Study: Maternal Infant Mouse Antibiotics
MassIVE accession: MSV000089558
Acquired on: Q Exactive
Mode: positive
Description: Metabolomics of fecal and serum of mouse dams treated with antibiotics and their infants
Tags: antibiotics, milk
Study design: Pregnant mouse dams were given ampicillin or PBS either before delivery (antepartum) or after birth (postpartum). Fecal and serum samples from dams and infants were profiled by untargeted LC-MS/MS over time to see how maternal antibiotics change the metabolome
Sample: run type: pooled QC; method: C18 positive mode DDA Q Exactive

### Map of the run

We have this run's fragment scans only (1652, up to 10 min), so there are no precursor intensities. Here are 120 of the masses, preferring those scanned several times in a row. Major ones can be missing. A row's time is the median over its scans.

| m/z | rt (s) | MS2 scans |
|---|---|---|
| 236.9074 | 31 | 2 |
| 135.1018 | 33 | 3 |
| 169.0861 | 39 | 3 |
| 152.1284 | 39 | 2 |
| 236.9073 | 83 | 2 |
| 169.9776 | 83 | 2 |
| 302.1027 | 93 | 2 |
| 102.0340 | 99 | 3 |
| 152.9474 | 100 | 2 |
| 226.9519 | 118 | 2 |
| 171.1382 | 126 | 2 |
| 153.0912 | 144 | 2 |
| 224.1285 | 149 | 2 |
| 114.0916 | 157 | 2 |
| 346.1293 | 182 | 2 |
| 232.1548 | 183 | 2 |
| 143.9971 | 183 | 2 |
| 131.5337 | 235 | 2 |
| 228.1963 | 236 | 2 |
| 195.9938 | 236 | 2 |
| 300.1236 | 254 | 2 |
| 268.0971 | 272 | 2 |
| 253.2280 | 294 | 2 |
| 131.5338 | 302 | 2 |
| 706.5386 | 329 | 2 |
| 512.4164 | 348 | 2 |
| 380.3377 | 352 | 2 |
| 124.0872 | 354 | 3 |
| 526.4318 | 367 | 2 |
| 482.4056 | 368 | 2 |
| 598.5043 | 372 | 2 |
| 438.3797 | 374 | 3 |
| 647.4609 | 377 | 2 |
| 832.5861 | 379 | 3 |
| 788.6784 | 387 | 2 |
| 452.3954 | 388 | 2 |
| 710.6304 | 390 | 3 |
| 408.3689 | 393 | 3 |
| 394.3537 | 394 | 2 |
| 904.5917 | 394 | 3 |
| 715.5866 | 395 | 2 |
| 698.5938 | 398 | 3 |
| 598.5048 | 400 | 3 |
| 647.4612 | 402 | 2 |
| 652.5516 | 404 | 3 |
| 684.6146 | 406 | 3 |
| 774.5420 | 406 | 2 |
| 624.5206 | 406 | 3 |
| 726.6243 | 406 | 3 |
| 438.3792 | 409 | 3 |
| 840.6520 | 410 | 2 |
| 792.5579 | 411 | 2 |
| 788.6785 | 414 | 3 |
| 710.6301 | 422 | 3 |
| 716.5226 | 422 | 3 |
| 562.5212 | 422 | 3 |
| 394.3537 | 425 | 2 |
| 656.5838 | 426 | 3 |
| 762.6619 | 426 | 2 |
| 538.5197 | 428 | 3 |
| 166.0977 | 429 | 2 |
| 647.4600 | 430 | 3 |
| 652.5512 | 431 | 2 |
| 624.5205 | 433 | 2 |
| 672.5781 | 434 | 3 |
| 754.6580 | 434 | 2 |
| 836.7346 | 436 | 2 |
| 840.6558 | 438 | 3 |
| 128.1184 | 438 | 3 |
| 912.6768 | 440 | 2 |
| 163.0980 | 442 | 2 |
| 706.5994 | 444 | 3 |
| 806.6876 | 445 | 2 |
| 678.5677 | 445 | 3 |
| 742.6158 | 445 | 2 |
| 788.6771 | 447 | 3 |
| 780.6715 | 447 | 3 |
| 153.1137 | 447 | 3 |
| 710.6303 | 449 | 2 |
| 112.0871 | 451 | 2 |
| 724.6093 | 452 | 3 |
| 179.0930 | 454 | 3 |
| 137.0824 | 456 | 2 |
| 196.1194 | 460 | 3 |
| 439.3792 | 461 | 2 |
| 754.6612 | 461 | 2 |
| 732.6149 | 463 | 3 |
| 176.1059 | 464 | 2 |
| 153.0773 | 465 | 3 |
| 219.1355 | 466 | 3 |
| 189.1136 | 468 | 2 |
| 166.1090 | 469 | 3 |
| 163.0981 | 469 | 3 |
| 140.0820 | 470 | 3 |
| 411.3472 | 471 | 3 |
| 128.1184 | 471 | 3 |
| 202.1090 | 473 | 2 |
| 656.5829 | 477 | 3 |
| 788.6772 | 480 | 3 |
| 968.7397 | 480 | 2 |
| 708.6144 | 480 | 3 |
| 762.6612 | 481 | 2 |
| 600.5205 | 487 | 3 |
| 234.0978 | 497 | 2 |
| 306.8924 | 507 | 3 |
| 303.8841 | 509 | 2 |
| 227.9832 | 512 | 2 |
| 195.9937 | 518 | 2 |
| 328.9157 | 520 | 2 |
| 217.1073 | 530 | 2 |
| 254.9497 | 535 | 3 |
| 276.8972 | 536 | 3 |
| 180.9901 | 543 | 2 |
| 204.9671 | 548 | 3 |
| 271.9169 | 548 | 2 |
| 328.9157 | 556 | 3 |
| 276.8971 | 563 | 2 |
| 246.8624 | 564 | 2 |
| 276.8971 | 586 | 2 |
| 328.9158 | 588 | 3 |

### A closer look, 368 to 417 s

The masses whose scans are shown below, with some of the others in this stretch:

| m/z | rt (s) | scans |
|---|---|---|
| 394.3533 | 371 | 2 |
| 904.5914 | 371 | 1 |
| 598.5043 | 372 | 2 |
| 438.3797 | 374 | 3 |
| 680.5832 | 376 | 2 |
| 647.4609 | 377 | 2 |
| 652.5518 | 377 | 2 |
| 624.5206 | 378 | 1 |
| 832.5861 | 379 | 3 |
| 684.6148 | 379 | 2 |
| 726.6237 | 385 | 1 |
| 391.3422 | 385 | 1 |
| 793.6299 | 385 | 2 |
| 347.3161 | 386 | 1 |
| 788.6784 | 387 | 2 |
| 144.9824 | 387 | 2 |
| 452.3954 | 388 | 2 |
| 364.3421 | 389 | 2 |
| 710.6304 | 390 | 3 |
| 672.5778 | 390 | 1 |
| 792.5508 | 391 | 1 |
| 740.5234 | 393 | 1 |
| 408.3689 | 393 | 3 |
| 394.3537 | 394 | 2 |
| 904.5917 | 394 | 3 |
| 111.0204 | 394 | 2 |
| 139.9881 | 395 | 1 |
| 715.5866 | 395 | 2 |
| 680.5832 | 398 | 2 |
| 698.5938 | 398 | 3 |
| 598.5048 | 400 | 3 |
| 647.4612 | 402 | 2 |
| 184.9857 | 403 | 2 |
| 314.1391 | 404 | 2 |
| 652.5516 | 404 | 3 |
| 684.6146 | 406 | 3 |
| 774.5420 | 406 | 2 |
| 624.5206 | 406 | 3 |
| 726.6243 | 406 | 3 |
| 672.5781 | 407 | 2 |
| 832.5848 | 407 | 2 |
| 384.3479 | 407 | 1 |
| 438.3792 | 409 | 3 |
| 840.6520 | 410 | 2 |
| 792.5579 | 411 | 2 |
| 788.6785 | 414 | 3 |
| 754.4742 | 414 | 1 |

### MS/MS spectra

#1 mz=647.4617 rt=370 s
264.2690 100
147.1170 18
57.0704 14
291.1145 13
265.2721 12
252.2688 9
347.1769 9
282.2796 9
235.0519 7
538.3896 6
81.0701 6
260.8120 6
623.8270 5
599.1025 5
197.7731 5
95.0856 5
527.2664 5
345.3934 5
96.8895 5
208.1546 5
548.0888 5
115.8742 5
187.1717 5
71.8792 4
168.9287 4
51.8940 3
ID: Fragments with one fitting formula: 147.1170 C11H15+, 95.0856 C7H11+, 81.0701 C6H9+, 57.0704 C4H9+.

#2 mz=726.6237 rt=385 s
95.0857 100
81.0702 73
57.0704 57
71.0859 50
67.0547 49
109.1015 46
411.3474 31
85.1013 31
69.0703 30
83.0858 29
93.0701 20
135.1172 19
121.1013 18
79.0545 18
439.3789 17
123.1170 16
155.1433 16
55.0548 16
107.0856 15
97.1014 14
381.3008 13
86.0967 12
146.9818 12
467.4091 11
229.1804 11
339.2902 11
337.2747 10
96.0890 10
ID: Tentative composition C43H84NO7+. This ion alone may not settle the call.
Fragment ions: 467.4091: C29H55O4+; 439.3789: C27H51O4+; 411.3474: C25H47O4+; 381.3008: C23H41O4+; 339.2902: C21H39O3+; 337.2747: C21H37O3+; 229.1804: C13H25O3+; 155.1433: C10H19O+; 135.1172: C10H15+; 123.1170: C9H15+; 121.1013: C9H13+; 109.1015: C8H13+; 107.0856: C8H11+; 97.1014: C7H13+; 95.0857: C7H11+; 93.0701: C7H9+; 86.0967: C5H12N+; 85.1013: C6H13+; 83.0858: C6H11+; 81.0702: C6H9+; 79.0545: C6H7+; 71.0859: C5H11+; 69.0703: C5H9+; 67.0547: C5H7+; 57.0704: C4H9+; 55.0548: C4H7+

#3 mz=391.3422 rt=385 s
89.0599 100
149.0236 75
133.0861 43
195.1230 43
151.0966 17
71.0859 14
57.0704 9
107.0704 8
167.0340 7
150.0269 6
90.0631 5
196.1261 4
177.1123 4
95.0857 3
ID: Tentatively 2-[2-[2-(2-tetradecoxyethoxy)ethoxy]ethoxy]ethanol, CCCCCCCCCCCCCCOCCOCCOCCOCCO or a related isomer (C22H46O5, [M+H]+). Class: Organooxygen compounds.
Fragment ions: 195.1230: C8H19O5+; 151.0966: C6H15O4+; 107.0704: C4H11O3+; 71.0859: C5H11+; 57.0704: C4H9+

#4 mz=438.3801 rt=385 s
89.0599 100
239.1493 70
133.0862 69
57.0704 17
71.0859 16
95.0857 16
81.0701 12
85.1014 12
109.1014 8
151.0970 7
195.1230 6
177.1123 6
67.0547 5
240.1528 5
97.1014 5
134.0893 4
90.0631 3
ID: Likely formula C23H48O6 ([M+NH4]+, ion C23H52NO6+).
Fragment ions: 239.1493: C10H23O6+; 195.1230: C8H19O5+; 151.0970: C6H15O4+; 109.1014: C8H13+; 97.1014: C7H13+; 95.0857: C7H11+; 85.1014: C6H13+; 81.0701: C6H9+; 71.0859: C5H11+; 67.0547: C5H7+; 57.0704: C4H9+
Chance of each structure for C23H48O6 [M+NH4]+: 2-[2-[2-[2-(2-tridecoxyethoxy)ethoxy]ethoxy]ethoxy]ethanol, CCCCCCCCCCCCCOCCOCCOCCOCCOCCO 0.13; CCCCCCCCCCCC(C)OCCOCCOCCOCCOCCO (in silico) 0.08; CCCCCCCC(CCCCC)OCCOCCOCCOCCOCCO 0.03; not listed 0.76

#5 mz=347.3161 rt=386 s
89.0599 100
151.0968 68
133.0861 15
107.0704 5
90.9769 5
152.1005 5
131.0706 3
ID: Likely 2-[2-(2-tetradecoxyethoxy)ethoxy]ethanol, CCCCCCCCCCCCCCOCCOCCOCCO or a close isomer (C20H42O4, [M+H]+). Class: Organooxygen compounds.
Fragment ions: 151.0968: C6H15O4+; 107.0704: C4H11O3+

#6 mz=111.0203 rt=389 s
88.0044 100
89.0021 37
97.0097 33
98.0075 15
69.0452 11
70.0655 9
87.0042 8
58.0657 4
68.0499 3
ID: Unassigned.

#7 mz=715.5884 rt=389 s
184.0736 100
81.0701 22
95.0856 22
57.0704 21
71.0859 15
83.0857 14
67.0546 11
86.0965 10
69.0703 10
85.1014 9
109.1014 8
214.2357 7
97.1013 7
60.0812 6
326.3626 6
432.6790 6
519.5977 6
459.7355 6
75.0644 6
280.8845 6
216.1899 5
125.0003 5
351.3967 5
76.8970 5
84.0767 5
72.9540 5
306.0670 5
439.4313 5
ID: Fragments with one fitting formula: 109.1014 C8H13+, 97.1013 C7H13+, 95.0856 C7H11+, 86.0965 C5H12N+, 85.1014 C6H13+, 83.0857 C6H11+, 81.0701 C6H9+, 71.0859 C5H11+, 69.0703 C5H9+, 67.0546 C5H7+, 60.0812 C3H10N+, 57.0704 C4H9+.

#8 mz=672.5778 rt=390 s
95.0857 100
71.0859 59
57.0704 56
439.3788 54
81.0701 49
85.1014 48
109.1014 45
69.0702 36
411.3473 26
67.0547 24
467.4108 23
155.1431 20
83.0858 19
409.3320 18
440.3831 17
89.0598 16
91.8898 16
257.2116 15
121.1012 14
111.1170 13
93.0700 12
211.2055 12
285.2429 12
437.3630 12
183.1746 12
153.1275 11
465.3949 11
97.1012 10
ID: Tentative composition C39H78NO7+.
Fragment ions: 467.4108: C29H55O4+; 439.3788: C27H51O4+; 411.3473: C25H47O4+; 285.2429: C17H33O3+; 257.2116: C15H29O3+; 211.2055: C14H27O+; 183.1746: C12H23O+; 155.1431: C10H19O+; 153.1275: C10H17O+; 121.1012: C9H13+; 111.1170: C8H15+; 109.1014: C8H13+; 97.1012: C7H13+; 95.0857: C7H11+; 93.0700: C7H9+; 85.1014: C6H13+; 83.0858: C6H11+; 81.0701: C6H9+; 71.0859: C5H11+; 69.0702: C5H9+; 67.0547: C5H7+; 57.0704: C4H9+

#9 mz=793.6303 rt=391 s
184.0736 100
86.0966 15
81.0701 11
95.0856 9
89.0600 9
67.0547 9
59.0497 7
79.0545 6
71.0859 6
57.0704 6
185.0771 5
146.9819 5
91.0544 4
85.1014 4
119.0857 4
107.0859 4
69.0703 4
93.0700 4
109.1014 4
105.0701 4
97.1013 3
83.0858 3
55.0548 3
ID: Fragments with one fitting formula: 95.0856 C7H11+, 89.0600 C4H9O2+, 86.0966 C5H12N+, 81.0701 C6H9+, 79.0545 C6H7+, 71.0859 C5H11+, 67.0547 C5H7+, 59.0497 C3H7O+, 57.0704 C4H9+.

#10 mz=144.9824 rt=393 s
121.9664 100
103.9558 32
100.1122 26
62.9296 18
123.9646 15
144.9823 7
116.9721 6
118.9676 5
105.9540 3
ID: Reads as inorganic or metal-containing ion.

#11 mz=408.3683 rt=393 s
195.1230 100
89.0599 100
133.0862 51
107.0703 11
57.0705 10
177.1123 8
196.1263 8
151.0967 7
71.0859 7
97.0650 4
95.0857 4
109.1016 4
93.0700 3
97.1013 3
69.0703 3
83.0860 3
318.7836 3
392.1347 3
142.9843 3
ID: Tentatively 2-[2-[2-(2-tetradecoxyethoxy)ethoxy]ethoxy]ethanol, CCCCCCCCCCCCCCOCCOCCOCCOCCO or a related isomer (C22H46O5, [M+NH4]+). Class: Organooxygen compounds.
Fragment ions: 195.1230: C8H19O5+; 151.0967: C6H15O4+; 107.0703: C4H11O3+; 97.0650: C6H9O+; 95.0857: C7H11+; 71.0859: C5H11+; 57.0705: C4H9+

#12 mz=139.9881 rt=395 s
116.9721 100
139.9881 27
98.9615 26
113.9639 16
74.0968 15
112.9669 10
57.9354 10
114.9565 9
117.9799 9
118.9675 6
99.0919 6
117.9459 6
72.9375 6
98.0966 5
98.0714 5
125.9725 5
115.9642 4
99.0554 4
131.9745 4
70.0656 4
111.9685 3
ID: Reads as inorganic or metal-containing ion.

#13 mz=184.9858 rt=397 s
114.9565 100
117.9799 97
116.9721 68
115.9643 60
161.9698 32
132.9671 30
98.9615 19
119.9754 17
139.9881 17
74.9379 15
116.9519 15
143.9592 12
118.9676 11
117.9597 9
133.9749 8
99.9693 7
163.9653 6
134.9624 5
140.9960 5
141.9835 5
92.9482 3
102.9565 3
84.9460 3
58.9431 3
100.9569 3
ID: Reads as inorganic or metal-containing ion.

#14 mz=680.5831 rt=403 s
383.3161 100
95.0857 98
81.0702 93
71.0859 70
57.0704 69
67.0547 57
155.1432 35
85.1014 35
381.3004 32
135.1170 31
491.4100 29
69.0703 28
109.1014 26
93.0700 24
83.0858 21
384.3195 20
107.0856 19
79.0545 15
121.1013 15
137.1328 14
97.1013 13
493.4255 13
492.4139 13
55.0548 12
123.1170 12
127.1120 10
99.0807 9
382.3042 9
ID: Level 3: TG 38:2 | C41H74O6 | [M+NH4]+.
Fragment ions: 493.4255: C31H57O4+; 491.4100: C31H55O4+; 383.3161: C23H43O4+; 381.3004: C23H41O4+; 155.1432: C10H19O+; 137.1328: C10H17+; 135.1170: C10H15+; 127.1120: C8H15O+; 123.1170: C9H15+; 121.1013: C9H13+; 109.1014: C8H13+; 107.0856: C8H11+; 99.0807: C6H11O+; 97.1013: C7H13+; 95.0857: C7H11+; 93.0700: C7H9+; 85.1014: C6H13+; 83.0858: C6H11+; 81.0702: C6H9+; 79.0545: C6H7+; 71.0859: C5H11+; 69.0703: C5H9+; 67.0547: C5H7+; 57.0704: C4H9+; 55.0548: C4H7+

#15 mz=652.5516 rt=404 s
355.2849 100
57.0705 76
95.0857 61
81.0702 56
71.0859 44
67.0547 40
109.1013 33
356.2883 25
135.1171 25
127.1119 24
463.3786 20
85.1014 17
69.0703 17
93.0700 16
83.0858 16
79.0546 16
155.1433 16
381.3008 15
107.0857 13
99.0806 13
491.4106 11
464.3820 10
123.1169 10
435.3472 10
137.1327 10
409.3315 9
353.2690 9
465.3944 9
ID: [M+NH4]+ of TG 36:2, C39H70O6 (rule-based lipid annotation).
Fragment ions: 491.4106: C31H55O4+; 465.3944: C29H53O4+; 463.3786: C29H51O4+; 435.3472: C27H47O4+; 409.3315: C25H45O4+; 381.3008: C23H41O4+; 355.2849: C21H39O4+; 353.2690: C21H37O4+; 155.1433: C10H19O+; 137.1327: C10H17+; 135.1171: C10H15+; 127.1119: C8H15O+; 123.1169: C9H15+; 109.1013: C8H13+; 107.0857: C8H11+; 99.0806: C6H11O+; 95.0857: C7H11+; 93.0700: C7H9+; 85.1014: C6H13+; 83.0858: C6H11+; 81.0702: C6H9+; 79.0546: C6H7+; 71.0859: C5H11+; 69.0703: C5H9+; 67.0547: C5H7+; 57.0705: C4H9+

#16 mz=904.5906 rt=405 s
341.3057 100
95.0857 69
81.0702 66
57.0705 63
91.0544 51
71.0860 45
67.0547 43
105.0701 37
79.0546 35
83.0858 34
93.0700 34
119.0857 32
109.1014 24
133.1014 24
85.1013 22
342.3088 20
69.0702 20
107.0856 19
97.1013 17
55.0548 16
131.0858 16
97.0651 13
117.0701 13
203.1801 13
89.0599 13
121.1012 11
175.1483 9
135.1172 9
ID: [M+NH4]+ of PI 38:4, C47H83O13P.
Fragment ions: 341.3057: C21H41O3+; 203.1801: C15H23+; 175.1483: C13H19+; 135.1172: C10H15+; 133.1014: C10H13+; 131.0858: C10H11+; 121.1012: C9H13+; 119.0857: C9H11+; 117.0701: C9H9+; 109.1014: C8H13+; 107.0856: C8H11+; 105.0701: C8H9+; 97.1013: C7H13+; 97.0651: C6H9O+; 95.0857: C7H11+; 93.0700: C7H9+; 91.0544: C7H7+; 85.1013: C6H13+; 83.0858: C6H11+; 81.0702: C6H9+; 79.0546: C6H7+; 71.0860: C5H11+; 69.0702: C5H9+; 67.0547: C5H7+; 57.0705: C4H9+; 55.0548: C4H7+

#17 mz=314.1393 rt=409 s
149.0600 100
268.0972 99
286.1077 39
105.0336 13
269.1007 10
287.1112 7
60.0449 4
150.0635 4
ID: Ion formula C18H20NO4+; adduct and structure open.
Fragment ions: 286.1077: C16H16NO4+ (loss of C2H4); 268.0972: C16H14NO3+ (loss of C2H6O); 149.0600: C9H9O2+; 105.0336: C7H5O+; 60.0449: C2H6NO+

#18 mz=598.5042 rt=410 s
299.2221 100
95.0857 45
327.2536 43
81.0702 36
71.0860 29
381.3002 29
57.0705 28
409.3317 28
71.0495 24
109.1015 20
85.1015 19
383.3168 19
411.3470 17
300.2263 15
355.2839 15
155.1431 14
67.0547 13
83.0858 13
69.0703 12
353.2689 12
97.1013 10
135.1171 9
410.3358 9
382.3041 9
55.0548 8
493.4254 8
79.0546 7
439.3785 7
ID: [M+NH4]+ of TG 32:1, C35H64O6 (rule-based lipid annotation).
Fragment ions: 493.4254: C31H57O4+; 439.3785: C27H51O4+; 411.3470: C25H47O4+; 409.3317: C25H45O4+; 383.3168: C23H43O4+; 381.3002: C23H41O4+; 355.2839: C21H39O4+; 353.2689: C21H37O4+; 327.2536: C19H35O4+; 299.2221: C17H31O4+; 155.1431: C10H19O+; 135.1171: C10H15+; 109.1015: C8H13+; 97.1013: C7H13+; 95.0857: C7H11+; 85.1015: C6H13+; 83.0858: C6H11+; 81.0702: C6H9+; 79.0546: C6H7+; 71.0860: C5H11+; 71.0495: C4H7O+; 69.0703: C5H9+; 67.0547: C5H7+; 57.0705: C4H9+; 55.0548: C4H7+

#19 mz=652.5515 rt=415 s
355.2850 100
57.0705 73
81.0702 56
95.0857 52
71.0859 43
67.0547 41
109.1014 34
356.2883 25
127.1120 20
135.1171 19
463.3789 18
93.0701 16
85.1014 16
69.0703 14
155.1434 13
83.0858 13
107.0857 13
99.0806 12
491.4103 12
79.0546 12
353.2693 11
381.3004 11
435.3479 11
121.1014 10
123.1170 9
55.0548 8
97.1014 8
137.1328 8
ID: Level 3: TG 36:2 | C39H70O6 | [M+NH4]+. Sum composition; the individual chains are not resolved.
Fragment ions: 491.4103: C31H55O4+; 463.3789: C29H51O4+; 435.3479: C27H47O4+; 381.3004: C23H41O4+; 355.2850: C21H39O4+; 353.2693: C21H37O4+; 155.1434: C10H19O+; 137.1328: C10H17+; 135.1171: C10H15+; 127.1120: C8H15O+; 123.1170: C9H15+; 121.1014: C9H13+; 109.1014: C8H13+; 107.0857: C8H11+; 99.0806: C6H11O+; 97.1014: C7H13+; 95.0857: C7H11+; 93.0701: C7H9+; 85.1014: C6H13+; 83.0858: C6H11+; 81.0702: C6H9+; 79.0546: C6H7+; 71.0859: C5H11+; 69.0703: C5H9+; 67.0547: C5H7+; 57.0705: C4H9+; 55.0548: C4H7+

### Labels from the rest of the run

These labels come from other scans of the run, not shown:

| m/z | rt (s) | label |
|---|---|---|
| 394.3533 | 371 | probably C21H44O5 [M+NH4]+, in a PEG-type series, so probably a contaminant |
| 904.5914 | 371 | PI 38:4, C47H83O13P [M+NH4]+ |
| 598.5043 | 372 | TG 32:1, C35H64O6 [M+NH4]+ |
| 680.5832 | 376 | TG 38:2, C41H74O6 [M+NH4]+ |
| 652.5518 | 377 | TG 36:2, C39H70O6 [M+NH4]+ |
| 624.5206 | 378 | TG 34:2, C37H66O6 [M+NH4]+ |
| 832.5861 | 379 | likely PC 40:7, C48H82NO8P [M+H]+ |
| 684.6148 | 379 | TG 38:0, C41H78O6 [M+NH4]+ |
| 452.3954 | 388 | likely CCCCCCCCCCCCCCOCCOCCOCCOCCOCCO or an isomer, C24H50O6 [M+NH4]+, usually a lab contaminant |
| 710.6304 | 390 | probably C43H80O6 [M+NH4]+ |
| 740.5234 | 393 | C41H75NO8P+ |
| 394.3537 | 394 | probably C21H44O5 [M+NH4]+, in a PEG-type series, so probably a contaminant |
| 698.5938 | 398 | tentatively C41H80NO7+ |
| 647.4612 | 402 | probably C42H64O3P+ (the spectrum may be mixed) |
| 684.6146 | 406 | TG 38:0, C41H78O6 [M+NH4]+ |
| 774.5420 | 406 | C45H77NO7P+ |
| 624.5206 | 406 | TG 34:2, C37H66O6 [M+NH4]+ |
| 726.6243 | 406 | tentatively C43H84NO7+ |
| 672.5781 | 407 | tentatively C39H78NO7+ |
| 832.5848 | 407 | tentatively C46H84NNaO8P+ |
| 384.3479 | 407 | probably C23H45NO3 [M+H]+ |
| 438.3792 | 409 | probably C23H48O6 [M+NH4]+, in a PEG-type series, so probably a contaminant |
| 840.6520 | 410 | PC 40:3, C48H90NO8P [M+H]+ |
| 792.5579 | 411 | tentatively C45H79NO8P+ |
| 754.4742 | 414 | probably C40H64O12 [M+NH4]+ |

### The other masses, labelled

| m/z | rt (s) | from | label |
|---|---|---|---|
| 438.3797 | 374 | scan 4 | probably C23H48O6 [M+NH4]+, in a PEG-type series, so probably a contaminant |
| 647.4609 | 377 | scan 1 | unknown |
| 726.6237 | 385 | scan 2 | tentatively C43H84NO7+ |
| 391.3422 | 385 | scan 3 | tentatively 2-[2-[2-(2-tetradecoxyethoxy)ethoxy]ethoxy]ethanol or an isomer, C22H46O5 [M+H]+, usually a lab contaminant |
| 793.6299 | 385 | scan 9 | unknown |
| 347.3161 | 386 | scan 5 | likely 2-[2-(2-tetradecoxyethoxy)ethoxy]ethanol or an isomer, C20H42O4 [M+H]+, usually a lab contaminant |
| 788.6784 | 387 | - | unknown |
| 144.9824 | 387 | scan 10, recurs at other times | probably an inorganic or metal-containing ion (perhaps background, or a peak's tail) |
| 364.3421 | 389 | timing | probably [M+NH4]+ of the molecule that gives 347.3161 (likely 2-[2-(2-tetradecoxyethoxy)ethoxy]ethanol or an isomer), usually a lab contaminant |
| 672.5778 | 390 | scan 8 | tentatively C39H78NO7+ |
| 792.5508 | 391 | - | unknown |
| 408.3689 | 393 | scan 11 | tentatively 2-[2-[2-(2-tetradecoxyethoxy)ethoxy]ethoxy]ethanol or an isomer, C22H46O5 [M+NH4]+, usually a lab contaminant |
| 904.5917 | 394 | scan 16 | PI 38:4, C47H83O13P [M+NH4]+ |
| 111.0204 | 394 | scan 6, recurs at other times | unknown (perhaps background, or a peak's tail) |
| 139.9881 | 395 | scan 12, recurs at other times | probably an inorganic or metal-containing ion (perhaps background, or a peak's tail) |
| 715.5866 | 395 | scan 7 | unknown |
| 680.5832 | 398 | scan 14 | TG 38:2, C41H74O6 [M+NH4]+ |
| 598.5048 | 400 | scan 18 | TG 32:1, C35H64O6 [M+NH4]+ |
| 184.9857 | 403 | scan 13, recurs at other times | probably an inorganic or metal-containing ion (perhaps background, or a peak's tail) |
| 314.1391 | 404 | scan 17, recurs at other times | C18H20NO4+ (perhaps background, or a peak's tail) |
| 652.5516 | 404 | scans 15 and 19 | TG 36:2, C39H70O6 [M+NH4]+ |
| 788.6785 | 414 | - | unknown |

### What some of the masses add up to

- At 386 s, 2 masses probably come from one molecule, likely 2-[2-(2-tetradecoxyethoxy)ethoxy]ethanol or an isomer (C20H42O4), usually a lab contaminant: 347.3161 [M+H]+ and 364.3421 [M+NH4]+.